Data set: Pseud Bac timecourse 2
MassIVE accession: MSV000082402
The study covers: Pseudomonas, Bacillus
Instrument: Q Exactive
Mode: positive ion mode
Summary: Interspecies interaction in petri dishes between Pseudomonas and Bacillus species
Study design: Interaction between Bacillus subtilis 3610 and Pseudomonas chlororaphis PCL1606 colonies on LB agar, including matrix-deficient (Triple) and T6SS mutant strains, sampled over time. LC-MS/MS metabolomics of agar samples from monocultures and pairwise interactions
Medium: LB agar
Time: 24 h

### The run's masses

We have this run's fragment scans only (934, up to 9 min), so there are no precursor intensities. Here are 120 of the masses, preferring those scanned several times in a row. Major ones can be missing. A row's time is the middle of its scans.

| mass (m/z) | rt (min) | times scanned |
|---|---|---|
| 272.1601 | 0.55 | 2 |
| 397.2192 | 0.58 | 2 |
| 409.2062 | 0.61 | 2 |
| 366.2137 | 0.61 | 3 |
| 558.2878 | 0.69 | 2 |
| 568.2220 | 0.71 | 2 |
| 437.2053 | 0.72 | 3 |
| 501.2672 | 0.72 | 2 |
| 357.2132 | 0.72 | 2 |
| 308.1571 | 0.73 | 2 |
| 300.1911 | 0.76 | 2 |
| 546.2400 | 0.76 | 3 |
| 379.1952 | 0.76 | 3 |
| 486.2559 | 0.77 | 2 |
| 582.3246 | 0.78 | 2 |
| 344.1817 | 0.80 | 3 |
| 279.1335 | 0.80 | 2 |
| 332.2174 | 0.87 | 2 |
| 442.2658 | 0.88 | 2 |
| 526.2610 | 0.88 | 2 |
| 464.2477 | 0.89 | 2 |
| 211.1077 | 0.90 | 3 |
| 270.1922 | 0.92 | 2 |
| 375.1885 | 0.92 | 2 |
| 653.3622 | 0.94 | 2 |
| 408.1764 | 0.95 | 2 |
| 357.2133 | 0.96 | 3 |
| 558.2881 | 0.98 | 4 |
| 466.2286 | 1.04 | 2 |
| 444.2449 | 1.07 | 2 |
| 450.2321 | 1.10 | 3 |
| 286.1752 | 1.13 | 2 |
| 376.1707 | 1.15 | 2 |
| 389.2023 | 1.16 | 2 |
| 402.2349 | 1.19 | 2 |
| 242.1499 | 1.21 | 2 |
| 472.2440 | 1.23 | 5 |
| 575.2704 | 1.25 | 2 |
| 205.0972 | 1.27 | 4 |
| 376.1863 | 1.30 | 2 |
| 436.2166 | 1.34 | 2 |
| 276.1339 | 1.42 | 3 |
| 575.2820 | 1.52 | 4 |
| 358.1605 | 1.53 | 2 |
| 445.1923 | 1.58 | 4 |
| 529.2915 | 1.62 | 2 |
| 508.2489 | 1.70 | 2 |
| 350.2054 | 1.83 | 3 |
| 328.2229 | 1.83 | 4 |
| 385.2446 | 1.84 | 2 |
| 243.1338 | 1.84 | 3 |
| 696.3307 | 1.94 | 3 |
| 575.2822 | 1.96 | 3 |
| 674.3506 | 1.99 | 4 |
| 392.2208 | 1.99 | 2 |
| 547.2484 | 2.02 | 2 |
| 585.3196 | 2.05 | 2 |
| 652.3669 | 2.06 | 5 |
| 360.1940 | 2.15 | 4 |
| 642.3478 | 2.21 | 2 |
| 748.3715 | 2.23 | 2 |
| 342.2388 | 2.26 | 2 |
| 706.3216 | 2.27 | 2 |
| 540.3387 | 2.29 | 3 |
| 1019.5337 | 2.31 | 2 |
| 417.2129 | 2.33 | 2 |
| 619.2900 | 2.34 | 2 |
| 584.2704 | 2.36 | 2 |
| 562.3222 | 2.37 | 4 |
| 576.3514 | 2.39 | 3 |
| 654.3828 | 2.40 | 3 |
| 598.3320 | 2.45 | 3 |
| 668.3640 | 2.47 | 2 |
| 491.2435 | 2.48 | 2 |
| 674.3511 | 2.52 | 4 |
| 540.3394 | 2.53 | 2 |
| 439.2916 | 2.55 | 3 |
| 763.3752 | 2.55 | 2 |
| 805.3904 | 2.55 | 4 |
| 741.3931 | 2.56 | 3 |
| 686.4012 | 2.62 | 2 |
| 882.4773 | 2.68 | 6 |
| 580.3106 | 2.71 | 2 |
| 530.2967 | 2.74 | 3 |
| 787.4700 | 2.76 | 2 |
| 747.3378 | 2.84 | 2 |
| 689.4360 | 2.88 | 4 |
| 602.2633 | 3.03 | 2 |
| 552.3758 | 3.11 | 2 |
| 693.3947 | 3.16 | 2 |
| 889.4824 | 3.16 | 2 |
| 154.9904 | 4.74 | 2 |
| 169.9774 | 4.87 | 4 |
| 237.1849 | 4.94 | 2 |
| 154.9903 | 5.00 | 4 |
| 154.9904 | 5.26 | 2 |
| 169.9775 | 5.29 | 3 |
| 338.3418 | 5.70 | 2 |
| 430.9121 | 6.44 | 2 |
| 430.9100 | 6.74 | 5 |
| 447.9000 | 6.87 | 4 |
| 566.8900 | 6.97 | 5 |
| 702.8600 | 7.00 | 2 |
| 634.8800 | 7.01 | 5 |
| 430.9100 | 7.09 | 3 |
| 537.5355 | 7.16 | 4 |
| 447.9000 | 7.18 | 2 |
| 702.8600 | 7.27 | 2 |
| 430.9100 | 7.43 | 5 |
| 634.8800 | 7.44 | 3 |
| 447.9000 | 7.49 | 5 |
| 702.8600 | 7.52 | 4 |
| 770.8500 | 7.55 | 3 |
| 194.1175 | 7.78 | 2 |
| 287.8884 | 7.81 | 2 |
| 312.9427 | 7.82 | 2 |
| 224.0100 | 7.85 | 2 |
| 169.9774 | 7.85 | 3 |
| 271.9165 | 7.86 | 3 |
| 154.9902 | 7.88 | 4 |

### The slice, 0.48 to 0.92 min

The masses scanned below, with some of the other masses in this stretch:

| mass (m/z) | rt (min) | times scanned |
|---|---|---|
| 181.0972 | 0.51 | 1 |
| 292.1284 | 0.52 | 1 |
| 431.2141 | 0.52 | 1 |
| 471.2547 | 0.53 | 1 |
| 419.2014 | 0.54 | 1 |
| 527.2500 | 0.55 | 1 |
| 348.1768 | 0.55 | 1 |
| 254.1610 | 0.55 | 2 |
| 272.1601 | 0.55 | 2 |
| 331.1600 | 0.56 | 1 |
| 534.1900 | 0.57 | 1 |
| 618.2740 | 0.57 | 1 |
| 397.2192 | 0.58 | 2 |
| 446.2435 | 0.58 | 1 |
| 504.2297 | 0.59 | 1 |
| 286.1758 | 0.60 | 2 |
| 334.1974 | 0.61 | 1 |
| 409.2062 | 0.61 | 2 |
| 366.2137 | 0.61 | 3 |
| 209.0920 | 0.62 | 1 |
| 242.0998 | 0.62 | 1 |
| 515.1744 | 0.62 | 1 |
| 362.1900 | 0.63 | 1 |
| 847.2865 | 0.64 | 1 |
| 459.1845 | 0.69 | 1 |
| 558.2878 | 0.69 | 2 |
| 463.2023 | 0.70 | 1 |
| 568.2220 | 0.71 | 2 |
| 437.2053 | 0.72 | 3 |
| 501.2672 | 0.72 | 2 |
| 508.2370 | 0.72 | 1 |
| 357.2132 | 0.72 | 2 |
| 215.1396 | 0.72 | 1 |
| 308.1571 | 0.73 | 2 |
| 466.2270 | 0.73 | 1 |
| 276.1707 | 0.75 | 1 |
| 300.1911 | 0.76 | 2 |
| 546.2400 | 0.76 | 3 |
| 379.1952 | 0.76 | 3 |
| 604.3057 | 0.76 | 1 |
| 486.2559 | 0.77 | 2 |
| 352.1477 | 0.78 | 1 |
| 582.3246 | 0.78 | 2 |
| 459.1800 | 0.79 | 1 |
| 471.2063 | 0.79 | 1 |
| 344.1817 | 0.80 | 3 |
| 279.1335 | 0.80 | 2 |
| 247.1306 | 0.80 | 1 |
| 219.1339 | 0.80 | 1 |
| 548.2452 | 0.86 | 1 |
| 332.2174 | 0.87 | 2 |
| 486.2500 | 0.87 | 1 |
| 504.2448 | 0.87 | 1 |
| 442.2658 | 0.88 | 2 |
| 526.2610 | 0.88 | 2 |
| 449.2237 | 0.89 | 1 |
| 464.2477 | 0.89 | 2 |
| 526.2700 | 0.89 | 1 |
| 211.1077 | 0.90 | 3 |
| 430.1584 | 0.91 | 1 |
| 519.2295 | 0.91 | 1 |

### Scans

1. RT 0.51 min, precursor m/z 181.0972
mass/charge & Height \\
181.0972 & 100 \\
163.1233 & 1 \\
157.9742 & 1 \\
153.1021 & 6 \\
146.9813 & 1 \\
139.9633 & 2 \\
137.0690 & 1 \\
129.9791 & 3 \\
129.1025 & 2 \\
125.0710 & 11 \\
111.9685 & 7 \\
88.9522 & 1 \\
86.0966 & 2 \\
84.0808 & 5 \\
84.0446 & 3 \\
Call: The ion is C9H13N2O2+.
Peak formulas, by exact mass: 84.0446 C4H6NO+ loss of C5H7NO | 84.0808 C5H10N+ loss of C4H3NO2 | 125.0710 C6H9N2O+ loss of C3H4O | 153.1021 C8H13N2O+ loss of CO | 181.0972 C9H13N2O2+ (precursor)
Chance of each structure for C9H12N2O2 [M+H]+: CC=C1NC(=O)C2CCCN2C1=O: 9% | N-(2-methoxy-3-pyridinyl)propanamide, CCC(=O)Nc1cccnc1OC: 3% | other: 88%

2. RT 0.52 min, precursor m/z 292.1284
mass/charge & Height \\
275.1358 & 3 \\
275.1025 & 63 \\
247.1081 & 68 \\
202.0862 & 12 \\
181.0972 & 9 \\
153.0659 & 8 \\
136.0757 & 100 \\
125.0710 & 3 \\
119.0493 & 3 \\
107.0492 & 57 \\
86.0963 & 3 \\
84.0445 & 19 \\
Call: The ion is C14H18N3O4+. Class: Carboxylic acids and derivatives.
Peak formulas, by exact mass: 84.0445 C4H6NO+ | 107.0492 C7H7O+ | 136.0757 C8H10NO+ | 153.0659 C7H9N2O2+ | 181.0972 C9H13N2O2+ | 202.0862 C12H12NO2+ loss of C2H6N2O2 | 247.1081 C13H15N2O3+ loss of CH3NO | 275.1025 C14H15N2O4+ loss of NH3
Chance of each structure for C14H17N3O4 [M+H]+: NC(=O)CCC1NC(=O)C(Cc2ccc(O)cc2)NC1=O (in silico): 12% | other: 88%

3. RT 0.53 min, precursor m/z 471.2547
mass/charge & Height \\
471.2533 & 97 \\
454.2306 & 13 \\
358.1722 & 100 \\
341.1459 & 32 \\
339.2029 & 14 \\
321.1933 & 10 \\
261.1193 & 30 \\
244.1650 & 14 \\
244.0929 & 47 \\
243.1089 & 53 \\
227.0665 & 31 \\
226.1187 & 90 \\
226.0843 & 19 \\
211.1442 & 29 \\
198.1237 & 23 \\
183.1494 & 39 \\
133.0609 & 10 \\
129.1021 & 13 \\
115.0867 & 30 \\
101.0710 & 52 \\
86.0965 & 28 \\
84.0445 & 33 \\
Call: Ion C20H35N6O7+, likely [M+H]+ of C20H34N6O7; structure open. Class: Polypeptides.
Peak formulas, by exact mass: 84.0445 C4H6NO+ | 86.0965 C5H12N+ | 101.0710 C4H9N2O+ | 115.0867 C5H11N2O+ | 129.1021 C6H13N2O+ | 133.0609 C4H9N2O3+ | 183.1494 C10H19N2O+ | 198.1237 C9H16N3O2+ | 211.1442 C11H19N2O2+ | 226.1187 C10H16N3O3+ | 243.1089 C9H15N4O4+ | 244.0929 C9H14N3O5+ | 244.1650 C11H22N3O3+ | 261.1193 C9H17N4O5+ | 339.2029 C16H27N4O4+ | 341.1459 C14H21N4O6+ | 358.1722 C14H24N5O6+ | 454.2306 C20H32N5O7+ loss of NH3 | 471.2533 C20H35N6O7+ (precursor)

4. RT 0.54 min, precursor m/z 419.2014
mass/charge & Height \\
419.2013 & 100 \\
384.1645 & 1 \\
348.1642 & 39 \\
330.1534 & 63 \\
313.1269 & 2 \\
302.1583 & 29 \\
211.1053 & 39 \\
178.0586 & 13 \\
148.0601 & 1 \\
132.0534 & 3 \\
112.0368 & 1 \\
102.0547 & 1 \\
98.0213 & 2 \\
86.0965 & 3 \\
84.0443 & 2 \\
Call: Ion C17H28N6NaO5+, likely [M+Na]+ of C17H28N6O5; structure open. Class: Polypeptides.
Peak formulas, by exact mass: 86.0965 C5H12N+ | 132.0534 C5H7N3Na+ | 178.0586 C6H9N3NaO2+ | 211.1053 C8H16N2NaO3+ | 302.1583 C13H21N5NaO2+ | 330.1534 C14H21N5NaO3+ loss of C3H7NO2 | 348.1642 C14H23N5NaO4+ loss of C3H5NO | 419.2013 C17H28N6NaO5+ (precursor)

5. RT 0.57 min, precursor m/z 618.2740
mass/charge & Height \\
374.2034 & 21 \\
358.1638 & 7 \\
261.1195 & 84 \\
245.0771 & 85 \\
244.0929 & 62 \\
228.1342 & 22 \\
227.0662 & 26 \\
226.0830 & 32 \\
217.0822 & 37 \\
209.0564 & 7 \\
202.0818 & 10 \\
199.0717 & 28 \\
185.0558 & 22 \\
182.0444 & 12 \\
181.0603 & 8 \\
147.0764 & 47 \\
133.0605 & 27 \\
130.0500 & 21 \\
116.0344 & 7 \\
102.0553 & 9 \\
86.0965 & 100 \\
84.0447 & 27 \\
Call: Ion C24H40N7O12+, likely [M+H]+ of C24H39N7O12; structure open. Class: Polypeptides.
Peak formulas, by exact mass: 84.0447 C4H6NO+ | 86.0965 C5H12N+ | 102.0553 C4H8NO2+ | 116.0344 C4H6NO3+ | 130.0500 C5H8NO3+ | 133.0605 C4H9N2O3+ | 147.0764 C5H11N2O3+ | 181.0603 C8H9N2O3+ | 182.0444 C8H8NO4+ | 185.0558 C7H9N2O4+ | 202.0818 C7H12N3O4+ | 227.0662 C9H11N2O5+ | 228.1342 C10H18N3O3+ | 261.1195 C9H17N4O5+ | 358.1638 C20H24NO5+

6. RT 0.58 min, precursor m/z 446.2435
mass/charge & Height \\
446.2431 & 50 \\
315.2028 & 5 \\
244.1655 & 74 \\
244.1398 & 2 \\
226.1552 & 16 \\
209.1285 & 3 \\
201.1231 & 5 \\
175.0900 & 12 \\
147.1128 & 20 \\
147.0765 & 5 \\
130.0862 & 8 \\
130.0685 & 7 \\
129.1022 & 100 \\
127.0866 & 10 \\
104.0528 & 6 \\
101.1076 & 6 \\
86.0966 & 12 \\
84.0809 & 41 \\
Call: Ion C19H36N5O5S+, likely [M+H]+ of C19H35N5O5S; structure open.
Peak formulas, by exact mass: 84.0809 C5H10N+ | 86.0966 C5H12N+ | 101.1076 C5H13N2+ | 104.0528 C4H10NS+ | 127.0866 C6H11N2O+ | 129.1022 C6H13N2O+ | 130.0685 C6H12NS+ | 130.0862 C6H12NO2+ | 147.0765 C5H11N2O3+ | 147.1128 C6H15N2O2+ | 175.0900 C7H15N2OS+ | 201.1231 C9H17N2O3+ | 226.1552 C11H20N3O2+ | 244.1655 C11H22N3O3+ | 315.2028 C14H27N4O4+ | 446.2431 C19H36N5O5S+ (precursor)

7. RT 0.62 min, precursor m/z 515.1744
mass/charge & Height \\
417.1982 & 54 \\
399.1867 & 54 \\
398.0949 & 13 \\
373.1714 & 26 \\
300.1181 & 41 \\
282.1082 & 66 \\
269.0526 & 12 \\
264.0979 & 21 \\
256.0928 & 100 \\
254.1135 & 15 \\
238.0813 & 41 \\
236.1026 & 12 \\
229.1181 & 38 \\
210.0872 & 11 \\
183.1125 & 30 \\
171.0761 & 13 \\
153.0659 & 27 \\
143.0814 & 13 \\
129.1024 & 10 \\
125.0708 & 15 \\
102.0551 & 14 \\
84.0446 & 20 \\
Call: The ion is C17H32N4O12P+.
Peak formulas, by exact mass: 84.0446 C4H6NO+ | 102.0551 C4H8NO2+ | 125.0708 C6H9N2O+ | 129.1024 C6H13N2O+ | 143.0814 C6H11N2O2+ | 153.0659 C7H9N2O2+ | 171.0761 C7H11N2O3+ | 183.1125 C9H15N2O2+ | 210.0872 C9H12N3O3+ | 229.1181 C10H17N2O4+ | 236.1026 C11H14N3O3+ | 238.0813 C10H12N3O4+ | 254.1135 C11H16N3O4+ | 256.0928 C10H14N3O5+ | 264.0979 C12H14N3O4+ | 282.1082 C12H16N3O5+ | 300.1181 C12H18N3O6+ | 398.0949 C12H21N3O10P+ | 417.1982 C17H29N4O8+ loss of H3PO4

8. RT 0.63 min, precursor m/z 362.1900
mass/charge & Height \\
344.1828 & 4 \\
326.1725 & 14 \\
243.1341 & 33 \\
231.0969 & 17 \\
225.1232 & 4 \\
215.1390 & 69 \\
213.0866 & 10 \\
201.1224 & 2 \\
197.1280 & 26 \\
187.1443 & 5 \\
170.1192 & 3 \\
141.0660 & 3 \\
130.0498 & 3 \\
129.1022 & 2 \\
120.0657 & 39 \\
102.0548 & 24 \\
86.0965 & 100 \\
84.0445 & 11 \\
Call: Ion C15H28N3O7+, likely [M+H]+ of C15H27N3O7; structure open. Class: Polypeptides.
Peak formulas, by exact mass: 84.0445 C4H6NO+ | 86.0965 C5H12N+ | 102.0548 C4H8NO2+ | 120.0657 C4H10NO3+ | 187.1443 C9H19N2O2+ | 197.1280 C10H17N2O2+ | 213.0866 C9H13N2O4+ | 215.1390 C10H19N2O3+ | 225.1232 C11H17N2O3+ | 231.0969 C9H15N2O5+ | 243.1341 C11H19N2O4+ | 326.1725 C15H24N3O5+ loss of 2 H2O
Chance of each structure for C15H27N3O7 [M+H]+: Leu-Glu-Thr, CC(C)CC(N)C(=O)NC(CCC(=O)O)C(=O)NC(C(=O)O)C(C)O: 7% | Ile-Glu-Thr, CCC(C)C(N)C(=O)NC(CCC(=O)O)C(=O)NC(C(=O)O)C(C)O: 3% | other: 90%

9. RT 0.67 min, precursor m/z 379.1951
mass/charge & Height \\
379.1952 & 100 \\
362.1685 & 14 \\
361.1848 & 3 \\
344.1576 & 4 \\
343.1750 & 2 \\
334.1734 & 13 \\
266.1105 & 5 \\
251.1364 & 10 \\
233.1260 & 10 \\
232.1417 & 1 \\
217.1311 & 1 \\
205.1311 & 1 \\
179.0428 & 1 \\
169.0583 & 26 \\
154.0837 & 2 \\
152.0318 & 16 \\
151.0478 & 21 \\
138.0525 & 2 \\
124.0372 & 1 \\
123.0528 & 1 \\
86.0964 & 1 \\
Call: Ion C16H28N4NaO5+, likely [M+Na]+ of C16H28N4O5; structure open.
Peak formulas, by exact mass: 123.0528 C4H8N2NaO+ | 124.0372 C4H7NNaO2+ | 138.0525 C5H9NNaO2+ | 151.0478 C5H8N2NaO2+ | 152.0318 C5H7NNaO3+ | 154.0837 C6H13NNaO2+ | 169.0583 C5H10N2NaO3+ | 217.1311 C11H18N2NaO+ | 233.1260 C11H18N2NaO2+ | 251.1364 C11H20N2NaO3+ | 266.1105 C10H17N3NaO4+ | 334.1734 C15H25N3NaO4+ loss of CH3NO | 361.1848 C16H26N4NaO4+ loss of H2O | 362.1685 C16H25N3NaO5+ loss of NH3 | 379.1952 C16H28N4NaO5+ (precursor)

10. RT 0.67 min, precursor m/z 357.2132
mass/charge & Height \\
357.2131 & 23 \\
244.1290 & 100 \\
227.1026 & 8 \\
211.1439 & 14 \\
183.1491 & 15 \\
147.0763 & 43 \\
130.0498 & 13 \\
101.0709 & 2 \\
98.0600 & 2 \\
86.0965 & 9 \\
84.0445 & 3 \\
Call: Comes out with scan 9, and together they fit one molecule, C16H28N4O5, as [M+Na]+ there and [M+H]+ here. [M+H]+ of C16H28N4O5; a weak lead is Ile-Pro-Gln, CCC(C)C(N)C(=O)N1CCCC1C(=O)NC(CCC(N)=O)C(=O)O or something close to it.
Peak formulas, by exact mass: 86.0965 C5H12N+ | 130.0498 C5H8NO3+ | 147.0763 C5H11N2O3+ | 183.1491 C10H19N2O+ | 211.1439 C11H19N2O2+ | 227.1026 C10H15N2O4+ | 244.1290 C10H18N3O4+ | 357.2131 C16H29N4O5+ (precursor)
Chance of each structure for C16H28N4O5 [M+H]+: Ile-Pro-Gln, CCC(C)C(N)C(=O)N1CCCC1C(=O)NC(CCC(N)=O)C(=O)O: 38% | Leu-Pro-Gln, CC(C)CC(N)C(=O)N1CCCC1C(=O)NC(CCC(N)=O)C(=O)O: 20% | other: 42%

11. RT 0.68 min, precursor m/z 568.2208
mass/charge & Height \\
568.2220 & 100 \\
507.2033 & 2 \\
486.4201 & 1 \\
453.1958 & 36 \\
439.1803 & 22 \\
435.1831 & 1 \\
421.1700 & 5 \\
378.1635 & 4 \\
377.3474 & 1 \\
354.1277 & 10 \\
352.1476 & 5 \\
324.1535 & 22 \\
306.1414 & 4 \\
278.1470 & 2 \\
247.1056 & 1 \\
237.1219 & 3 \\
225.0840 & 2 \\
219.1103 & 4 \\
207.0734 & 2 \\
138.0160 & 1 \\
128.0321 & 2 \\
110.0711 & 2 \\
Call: Ion C22H35N5NaO11+, likely [M+Na]+ of C22H35N5O11; structure open. Class: Polypeptides.
Peak formulas, by exact mass: 110.0711 C5H8N3+ | 128.0321 C3H7NNaO3+ | 219.1103 C10H16N2NaO2+ | 324.1535 C13H23N3NaO5+ | 439.1803 C17H28N4NaO8+ | 568.2220 C22H35N5NaO11+ (precursor)
Chance of each structure for C22H35N5O11 [M+Na]+: CC(C)C(NC(=O)C(N)CC(=O)O)C(=O)N1CCCC1C(=O)NC(CO)C(=O)NC(CCC(=O)O)C(=O)O (in silico): 12% | other: 88%

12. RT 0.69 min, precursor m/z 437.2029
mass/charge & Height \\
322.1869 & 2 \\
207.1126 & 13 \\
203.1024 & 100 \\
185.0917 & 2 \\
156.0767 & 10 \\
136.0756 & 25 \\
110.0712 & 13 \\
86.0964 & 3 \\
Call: Ion C20H29N4O7+, likely [M+H]+ of C20H28N4O7; structure open. Class: Polypeptides.
Peak formulas, by exact mass: 110.0712 C5H8N3+ | 136.0756 C8H10NO+ | 156.0767 C6H10N3O2+ | 203.1024 C8H15N2O4+ | 207.1126 C11H15N2O2+
Chance of each structure for C20H28N4O7 [M+H]+: CC(NC(=O)C(N)Cc1ccc(O)cc1)C(=O)N1CCCC1C(=O)NC(CO)C(=O)O (in silico): 14% | CC(N)C(=O)NC(Cc1ccc(O)cc1)C(=O)N1CCCC1C(=O)NC(CO)C(=O)O (in silico): 3% | other: 83%

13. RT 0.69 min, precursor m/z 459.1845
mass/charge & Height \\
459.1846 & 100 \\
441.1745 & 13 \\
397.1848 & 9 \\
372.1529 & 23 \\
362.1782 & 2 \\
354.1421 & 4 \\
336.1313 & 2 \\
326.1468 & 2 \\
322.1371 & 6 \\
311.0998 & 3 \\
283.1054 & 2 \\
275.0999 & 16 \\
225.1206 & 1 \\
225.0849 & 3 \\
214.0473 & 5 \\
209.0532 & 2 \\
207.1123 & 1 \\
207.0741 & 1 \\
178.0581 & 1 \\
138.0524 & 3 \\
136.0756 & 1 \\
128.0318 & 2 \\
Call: Ion C20H28N4NaO7+, likely [M+Na]+ of C20H28N4O7; structure open.
Peak formulas, by exact mass: 128.0318 C3H7NNaO3+ | 136.0756 C8H10NO+ | 138.0524 C5H9NNaO2+ | 178.0581 C6H9N3NaO2+ | 207.0741 C8H12N2NaO3+ | 207.1123 C11H15N2O2+ | 209.0532 C7H10N2NaO4+ | 214.0473 C10H9NNaO3+ | 225.0849 C8H14N2NaO4+ | 283.1054 C14H16N2NaO3+ | 322.1371 C13H21N3NaO5+ | 326.1468 C16H21N3NaO3+ | 336.1313 C17H19N3NaO3+ | 354.1421 C17H21N3NaO4+ | 372.1529 C17H23N3NaO5+ loss of C3H5NO2 | 397.1848 C19H26N4NaO4+ loss of CH2O3 | 441.1745 C20H26N4NaO6+ loss of H2O | 459.1846 C20H28N4NaO7+ (precursor)

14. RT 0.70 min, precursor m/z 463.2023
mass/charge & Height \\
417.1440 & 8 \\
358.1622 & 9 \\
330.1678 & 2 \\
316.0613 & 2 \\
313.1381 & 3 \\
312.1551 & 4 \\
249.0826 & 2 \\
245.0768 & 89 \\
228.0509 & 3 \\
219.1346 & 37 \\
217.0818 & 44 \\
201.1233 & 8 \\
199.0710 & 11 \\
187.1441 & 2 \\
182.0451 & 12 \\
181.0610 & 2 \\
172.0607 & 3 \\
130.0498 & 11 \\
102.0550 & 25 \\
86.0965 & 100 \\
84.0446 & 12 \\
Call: Ion C18H31N4O10+, likely [M+H]+ of C18H30N4O10; structure open.
Peak formulas, by exact mass: 84.0446 C4H6NO+ | 86.0965 C5H12N+ | 102.0550 C4H8NO2+ | 130.0498 C5H8NO3+ | 182.0451 C8H8NO4+ | 199.0710 C8H11N2O4+ | 201.1233 C9H17N2O3+ | 217.0818 C8H13N2O5+ | 219.1346 C9H19N2O4+ | 245.0768 C9H13N2O6+ | 312.1551 C14H22N3O5+
Chance of each structure for C18H30N4O10 [M+H]+: CC(C)CC(NC(=O)C(CCC(=O)O)NC(=O)C(N)CC(=O)O)C(=O)NC(CO)C(=O)O (in silico): 6% | CCC(C)C(NC(=O)C(CCC(=O)O)NC(=O)C(N)CC(=O)O)C(=O)NC(CO)C(=O)O (in silico): 4% | other: 90%

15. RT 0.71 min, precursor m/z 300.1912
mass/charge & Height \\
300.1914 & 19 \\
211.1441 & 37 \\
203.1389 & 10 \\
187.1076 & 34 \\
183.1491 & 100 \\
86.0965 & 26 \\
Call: Ion C14H26N3O4+, likely [M+H]+ of C14H25N3O4; structure open.
Peak formulas, by exact mass: 86.0965 C5H12N+ | 183.1491 C10H19N2O+ | 187.1076 C8H15N2O3+ | 203.1389 C9H19N2O3+ loss of C5H7NO | 211.1441 C11H19N2O2+ loss of C3H7NO2 | 300.1914 C14H26N3O4+ (precursor)

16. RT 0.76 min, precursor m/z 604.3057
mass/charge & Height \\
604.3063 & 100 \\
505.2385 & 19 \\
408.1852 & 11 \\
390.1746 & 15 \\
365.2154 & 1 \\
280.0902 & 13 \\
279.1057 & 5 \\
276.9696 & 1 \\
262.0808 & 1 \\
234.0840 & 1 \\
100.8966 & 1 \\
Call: Ion C26H43N7NaO8+, likely [M+Na]+ of C26H43N7O8; structure open.
Chance of each structure for C26H43N7O8 [M+Na]+: CC(C)C(NC(=O)C1CCCN1C(=O)C(CCCCN)NC(=O)C(CCC(N)=O)NC(=O)C1CCC(=O)N1)C(=O)O (in silico): 14% | other: 86%

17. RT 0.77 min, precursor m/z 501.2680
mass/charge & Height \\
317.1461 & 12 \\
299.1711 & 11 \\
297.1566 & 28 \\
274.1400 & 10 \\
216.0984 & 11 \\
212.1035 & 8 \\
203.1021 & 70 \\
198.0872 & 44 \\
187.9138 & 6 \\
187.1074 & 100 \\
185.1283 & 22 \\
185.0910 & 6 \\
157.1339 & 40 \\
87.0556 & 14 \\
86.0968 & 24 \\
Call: Ion C21H37N6O8+, likely [M+H]+ of C21H36N6O8; structure open.
Peak formulas, by exact mass: 86.0968 C5H12N+ | 87.0556 C3H7N2O+ | 157.1339 C8H17N2O+ | 185.1283 C9H17N2O2+ | 187.1074 C8H15N2O3+ | 198.0872 C8H12N3O3+ | 203.1021 C8H15N2O4+ | 212.1035 C9H14N3O3+ | 216.0984 C8H14N3O4+ | 274.1400 C11H20N3O5+ | 297.1566 C13H21N4O4+ | 317.1461 C12H21N4O6+

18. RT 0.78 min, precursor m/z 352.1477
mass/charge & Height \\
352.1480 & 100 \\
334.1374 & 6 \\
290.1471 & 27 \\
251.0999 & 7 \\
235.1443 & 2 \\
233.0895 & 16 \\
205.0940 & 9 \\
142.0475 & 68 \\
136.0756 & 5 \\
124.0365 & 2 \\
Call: Ion C14H23N3NaO6+, likely [M+Na]+ of C14H23N3O6; structure open.
Peak formulas, by exact mass: 136.0756 C8H10NO+ | 142.0475 C4H9NNaO3+ | 205.0940 C9H14N2NaO2+ | 233.0895 C10H14N2NaO3+ | 251.0999 C10H16N2NaO4+ | 290.1471 C13H21N3NaO3+ loss of CH2O3 | 334.1374 C14H21N3NaO5+ loss of H2O | 352.1480 C14H23N3NaO6+ (precursor)

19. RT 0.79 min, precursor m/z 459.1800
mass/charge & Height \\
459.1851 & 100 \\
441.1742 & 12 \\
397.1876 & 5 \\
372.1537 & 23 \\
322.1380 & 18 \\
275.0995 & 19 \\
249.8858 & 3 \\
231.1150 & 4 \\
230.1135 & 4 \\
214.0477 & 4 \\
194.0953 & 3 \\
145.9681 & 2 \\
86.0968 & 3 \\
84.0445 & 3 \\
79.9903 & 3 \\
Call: Small ions: 86.0968 C5H12N+, 84.0445 C4H6NO+. Often a marker: 84.0445 (glutamate or glutamine fragment); isomers are possible. No formula scored well. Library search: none.

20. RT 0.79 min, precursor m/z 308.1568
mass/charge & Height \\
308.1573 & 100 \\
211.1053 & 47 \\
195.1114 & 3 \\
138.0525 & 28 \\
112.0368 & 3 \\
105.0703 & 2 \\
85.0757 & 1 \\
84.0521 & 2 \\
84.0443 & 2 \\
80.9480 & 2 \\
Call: Ion C13H23N3NaO4+, likely [M+Na]+ of C13H23N3O4; structure open.
Peak formulas, by exact mass: 84.0443 C4H6NO+ | 112.0368 C3H7NNaO2+ | 138.0525 C5H9NNaO2+ | 195.1114 C8H16N2NaO2+ | 211.1053 C8H16N2NaO3+ loss of C5H7NO | 308.1573 C13H23N3NaO4+ (precursor)
Chance of each structure for C13H23N3O4 [M+Na]+: Ala-Val-Pro, CC(N)C(=O)NC(C(=O)N1CCCC1C(=O)O)C(C)C: 49% | other: 51%

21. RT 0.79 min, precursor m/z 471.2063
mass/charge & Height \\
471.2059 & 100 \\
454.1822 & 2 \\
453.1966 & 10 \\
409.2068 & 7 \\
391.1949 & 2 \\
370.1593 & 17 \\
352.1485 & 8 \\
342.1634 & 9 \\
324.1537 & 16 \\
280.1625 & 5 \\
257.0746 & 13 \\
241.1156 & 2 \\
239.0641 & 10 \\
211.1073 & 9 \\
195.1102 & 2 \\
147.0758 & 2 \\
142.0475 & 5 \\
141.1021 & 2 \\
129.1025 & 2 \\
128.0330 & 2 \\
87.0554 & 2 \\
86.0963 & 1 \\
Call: Ion C18H32N4NaO9+, likely [M+Na]+ of C18H32N4O9; structure open.
Peak formulas, by exact mass: 86.0963 C5H12N+ | 87.0554 C3H7N2O+ | 129.1025 C6H13N2O+ | 141.1021 C7H13N2O+ | 142.0475 C4H9NNaO3+ | 147.0758 C5H11N2O3+ | 195.1102 C8H16N2NaO2+ | 211.1073 C10H15N2O3+ | 239.0641 C8H12N2NaO5+ | 257.0746 C8H14N2NaO6+ | 280.1625 C12H23N3NaO3+ | 342.1634 C13H25N3NaO6+ | 409.2068 C17H30N4NaO6+ loss of CH2O3 | 453.1966 C18H30N4NaO8+ loss of H2O | 471.2059 C18H32N4NaO9+ (precursor)

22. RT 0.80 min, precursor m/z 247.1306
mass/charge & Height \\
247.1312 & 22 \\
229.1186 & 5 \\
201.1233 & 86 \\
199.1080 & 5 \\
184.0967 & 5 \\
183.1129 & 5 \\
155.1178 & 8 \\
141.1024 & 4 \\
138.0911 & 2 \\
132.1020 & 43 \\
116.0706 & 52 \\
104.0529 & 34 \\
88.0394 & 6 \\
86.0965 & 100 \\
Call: Ion C10H19N2O5+, likely [M+H]+ of C10H18N2O5; structure open.
Peak formulas, by exact mass: 86.0965 C5H12N+ | 88.0394 C3H6NO2+ | 116.0706 C5H10NO2+ | 132.1020 C6H14NO2+ | 141.1024 C7H13N2O+ | 155.1178 C8H15N2O+ loss of C2H4O4 | 183.1129 C9H15N2O2+ loss of CH2O2 + H2O | 184.0967 C9H14NO3+ loss of CH5NO2 | 199.1080 C9H15N2O3+ loss of CH4O2 | 201.1233 C9H17N2O3+ loss of CH2O2 | 229.1186 C10H17N2O4+ loss of H2O | 247.1312 C10H19N2O5+ (precursor)
Chance of each structure for C10H18N2O5 [M+H]+: beta-Aspartylleucine, CC(C)CC(NC(=O)CC(N)C(=O)O)C(=O)O: 43% | Asp-Ile, CCC(C)C(NC(=O)C(N)CC(=O)O)C(=O)O: 3% | other: 54%

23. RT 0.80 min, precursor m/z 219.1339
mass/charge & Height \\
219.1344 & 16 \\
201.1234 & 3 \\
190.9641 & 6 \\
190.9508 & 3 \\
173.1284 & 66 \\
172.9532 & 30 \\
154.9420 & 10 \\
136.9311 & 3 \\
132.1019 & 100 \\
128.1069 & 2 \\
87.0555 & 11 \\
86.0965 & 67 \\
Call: [M+H]+ of C9H18N2O4; a weak lead is Serylleucine, CC(C)CC(NC(=O)C(N)CO)C(=O)O or something close to it.
Peak formulas, by exact mass: 86.0965 C5H12N+ | 87.0555 C3H7N2O+ | 132.1019 C6H14NO2+ loss of C3H5NO2 | 173.1284 C8H17N2O2+ loss of CH2O2 | 219.1344 C9H19N2O4+ (precursor)

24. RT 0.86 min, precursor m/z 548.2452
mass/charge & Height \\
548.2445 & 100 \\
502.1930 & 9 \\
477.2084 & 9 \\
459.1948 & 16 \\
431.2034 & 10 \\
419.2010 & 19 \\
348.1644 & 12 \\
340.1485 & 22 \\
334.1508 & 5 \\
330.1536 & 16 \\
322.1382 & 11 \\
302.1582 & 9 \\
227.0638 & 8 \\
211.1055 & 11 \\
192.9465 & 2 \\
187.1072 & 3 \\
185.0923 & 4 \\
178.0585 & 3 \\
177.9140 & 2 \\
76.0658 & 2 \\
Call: Ion C22H35N7NaO8+, likely [M+Na]+ of C22H35N7O8; structure open. Class: Polypeptides.
Peak formulas, by exact mass: 178.0585 C6H9N3NaO2+ | 185.0923 C8H13N2O3+ | 187.1072 C8H15N2O3+ | 211.1055 C8H16N2NaO3+ | 227.0638 C7H12N2NaO5+ | 419.2010 C17H28N6NaO5+ | 459.1948 C19H28N6NaO6+ loss of C3H7NO2 | 502.1930 C21H29N5NaO8+ loss of CH6N2 | 548.2445 C22H35N7NaO8+ (precursor)

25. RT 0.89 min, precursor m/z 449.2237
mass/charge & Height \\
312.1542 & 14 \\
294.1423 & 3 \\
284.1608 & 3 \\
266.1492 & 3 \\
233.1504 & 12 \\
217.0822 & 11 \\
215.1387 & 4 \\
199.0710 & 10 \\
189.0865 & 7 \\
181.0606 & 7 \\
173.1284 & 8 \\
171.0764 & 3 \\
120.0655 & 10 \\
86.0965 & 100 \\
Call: Ion C18H33N4O9+, likely [M+H]+ of C18H32N4O9; structure open. Class: Polypeptides.
Peak formulas, by exact mass: 86.0965 C5H12N+ | 120.0655 C4H10NO3+ | 173.1284 C8H17N2O2+ | 181.0606 C8H9N2O3+ | 189.0865 C7H13N2O4+ | 199.0710 C8H11N2O4+ | 217.0822 C8H13N2O5+ | 233.1504 C10H21N2O4+ | 312.1542 C14H22N3O5+
Chance of each structure for C18H32N4O9 [M+H]+: CCC(C)C(NC(=O)C(CO)NC(=O)C(N)CCC(=O)O)C(=O)NC(C(=O)O)C(C)O (in silico): 9% | CC(C)CC(NC(=O)C(CO)NC(=O)C(N)CCC(=O)O)C(=O)NC(C(=O)O)C(C)O (in silico): 3% | other: 88%

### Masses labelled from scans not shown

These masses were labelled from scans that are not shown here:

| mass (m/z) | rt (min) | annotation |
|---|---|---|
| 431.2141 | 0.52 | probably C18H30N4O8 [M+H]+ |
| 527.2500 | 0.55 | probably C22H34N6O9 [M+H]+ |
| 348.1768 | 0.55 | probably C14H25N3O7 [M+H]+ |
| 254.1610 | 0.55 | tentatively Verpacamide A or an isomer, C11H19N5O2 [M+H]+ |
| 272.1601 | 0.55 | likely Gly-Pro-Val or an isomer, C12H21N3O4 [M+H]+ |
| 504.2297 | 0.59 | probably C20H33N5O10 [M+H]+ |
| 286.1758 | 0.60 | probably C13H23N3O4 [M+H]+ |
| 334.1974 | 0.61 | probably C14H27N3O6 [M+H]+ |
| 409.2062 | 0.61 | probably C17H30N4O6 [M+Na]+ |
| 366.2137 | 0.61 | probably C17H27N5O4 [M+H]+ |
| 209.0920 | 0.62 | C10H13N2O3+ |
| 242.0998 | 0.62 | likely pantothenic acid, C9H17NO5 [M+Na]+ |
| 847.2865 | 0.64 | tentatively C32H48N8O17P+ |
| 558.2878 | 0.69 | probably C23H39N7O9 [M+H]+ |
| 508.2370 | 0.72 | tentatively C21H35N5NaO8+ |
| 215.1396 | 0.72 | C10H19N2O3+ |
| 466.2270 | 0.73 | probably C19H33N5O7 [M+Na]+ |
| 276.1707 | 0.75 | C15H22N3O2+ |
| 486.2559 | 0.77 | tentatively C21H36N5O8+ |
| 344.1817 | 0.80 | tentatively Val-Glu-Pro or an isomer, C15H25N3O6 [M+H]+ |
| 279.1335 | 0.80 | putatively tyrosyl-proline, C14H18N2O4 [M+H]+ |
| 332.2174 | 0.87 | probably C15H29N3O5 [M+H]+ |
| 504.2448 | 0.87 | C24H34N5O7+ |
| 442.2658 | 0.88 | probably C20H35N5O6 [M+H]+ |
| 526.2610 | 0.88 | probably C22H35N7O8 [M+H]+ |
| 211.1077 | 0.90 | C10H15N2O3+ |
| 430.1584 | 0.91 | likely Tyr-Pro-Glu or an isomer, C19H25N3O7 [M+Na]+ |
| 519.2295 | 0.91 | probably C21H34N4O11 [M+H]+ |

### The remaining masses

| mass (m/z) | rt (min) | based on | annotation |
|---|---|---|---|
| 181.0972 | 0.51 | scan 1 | C9H13N2O2+ |
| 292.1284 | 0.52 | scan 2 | C14H18N3O4+ |
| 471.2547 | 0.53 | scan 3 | probably C20H34N6O7 [M+H]+ |
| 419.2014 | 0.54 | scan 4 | probably C17H28N6O5 [M+Na]+ |
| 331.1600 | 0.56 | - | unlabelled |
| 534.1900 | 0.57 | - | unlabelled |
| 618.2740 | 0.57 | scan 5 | probably C24H39N7O12 [M+H]+ |
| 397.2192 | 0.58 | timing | probably [M+H]+ of the molecule that gives 419.2014 (C17H28N6O5) |
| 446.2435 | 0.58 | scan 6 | probably C19H35N5O5S [M+H]+ |
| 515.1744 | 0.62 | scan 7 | C17H32N4O12P+ |
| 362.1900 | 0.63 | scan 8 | probably C15H27N3O7 [M+H]+ |
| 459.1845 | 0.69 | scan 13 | probably C20H28N4O7 [M+Na]+ |
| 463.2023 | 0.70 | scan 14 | probably C18H30N4O10 [M+H]+ |
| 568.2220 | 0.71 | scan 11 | probably C22H35N5O11 [M+Na]+ |
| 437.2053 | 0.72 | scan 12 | probably C20H28N4O7 [M+H]+ |
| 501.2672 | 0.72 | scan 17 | probably C21H36N6O8 [M+H]+ |
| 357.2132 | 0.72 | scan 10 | tentatively Ile-Pro-Gln or an isomer, C16H28N4O5 [M+H]+ |
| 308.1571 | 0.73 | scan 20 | probably C13H23N3O4 [M+Na]+ |
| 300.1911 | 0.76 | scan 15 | probably C14H25N3O4 [M+H]+ |
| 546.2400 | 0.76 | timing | probably [M+H]+ of the molecule that gives 568.2220 (C22H35N5O11) |
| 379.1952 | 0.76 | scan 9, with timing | probably [M+Na]+ of the molecule that gives 357.2132 (tentatively Ile-Pro-Gln or an isomer) |
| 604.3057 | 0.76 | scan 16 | probably C26H43N7O8 [M+Na]+ |
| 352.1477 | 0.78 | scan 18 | probably C14H23N3O6 [M+Na]+ |
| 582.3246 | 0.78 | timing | probably [M+H]+ of the molecule that gives 604.3057 (C26H43N7O8) |
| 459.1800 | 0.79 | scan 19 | unlabelled |
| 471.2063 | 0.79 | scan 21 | probably C18H32N4O9 [M+Na]+ |
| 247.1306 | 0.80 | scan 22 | probably C10H18N2O5 [M+H]+ |
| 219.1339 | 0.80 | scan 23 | tentatively Serylleucine or an isomer, C9H18N2O4 [M+H]+ |
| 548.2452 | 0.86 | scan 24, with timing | probably [M+Na]+ of the molecule that gives 526.2610 (C22H35N7O8) |
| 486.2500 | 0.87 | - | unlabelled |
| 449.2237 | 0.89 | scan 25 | probably C18H32N4O9 [M+H]+ |
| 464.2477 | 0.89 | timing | probably [M+Na]+ of the molecule that gives 442.2658 (C20H35N5O6) |
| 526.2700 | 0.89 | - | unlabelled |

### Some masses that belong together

- At 0.54 min, 2 masses probably come from one molecule, C17H28N6O5: 419.2014 [M+Na]+ and 397.2192 [M+H]+.
- At 0.71 min, 2 masses probably come from one molecule, C22H35N5O11: 568.2220 [M+Na]+ and 546.2400 [M+H]+.
- At 0.72 min, 2 masses probably come from one molecule, tentatively Ile-Pro-Gln or an isomer (C16H28N4O5): 357.2132 [M+H]+ and 379.1952 [M+Na]+.
- At 0.76 min, 2 masses probably come from one molecule, C26H43N7O8: 604.3057 [M+Na]+ and 582.3246 [M+H]+.
- At 0.88 min, 2 masses probably come from one molecule, C20H35N5O6: 442.2658 [M+H]+ and 464.2477 [M+Na]+.
- At 0.88 min, 2 masses probably come from one molecule, C22H35N7O8: 526.2610 [M+H]+ and 548.2452 [M+Na]+.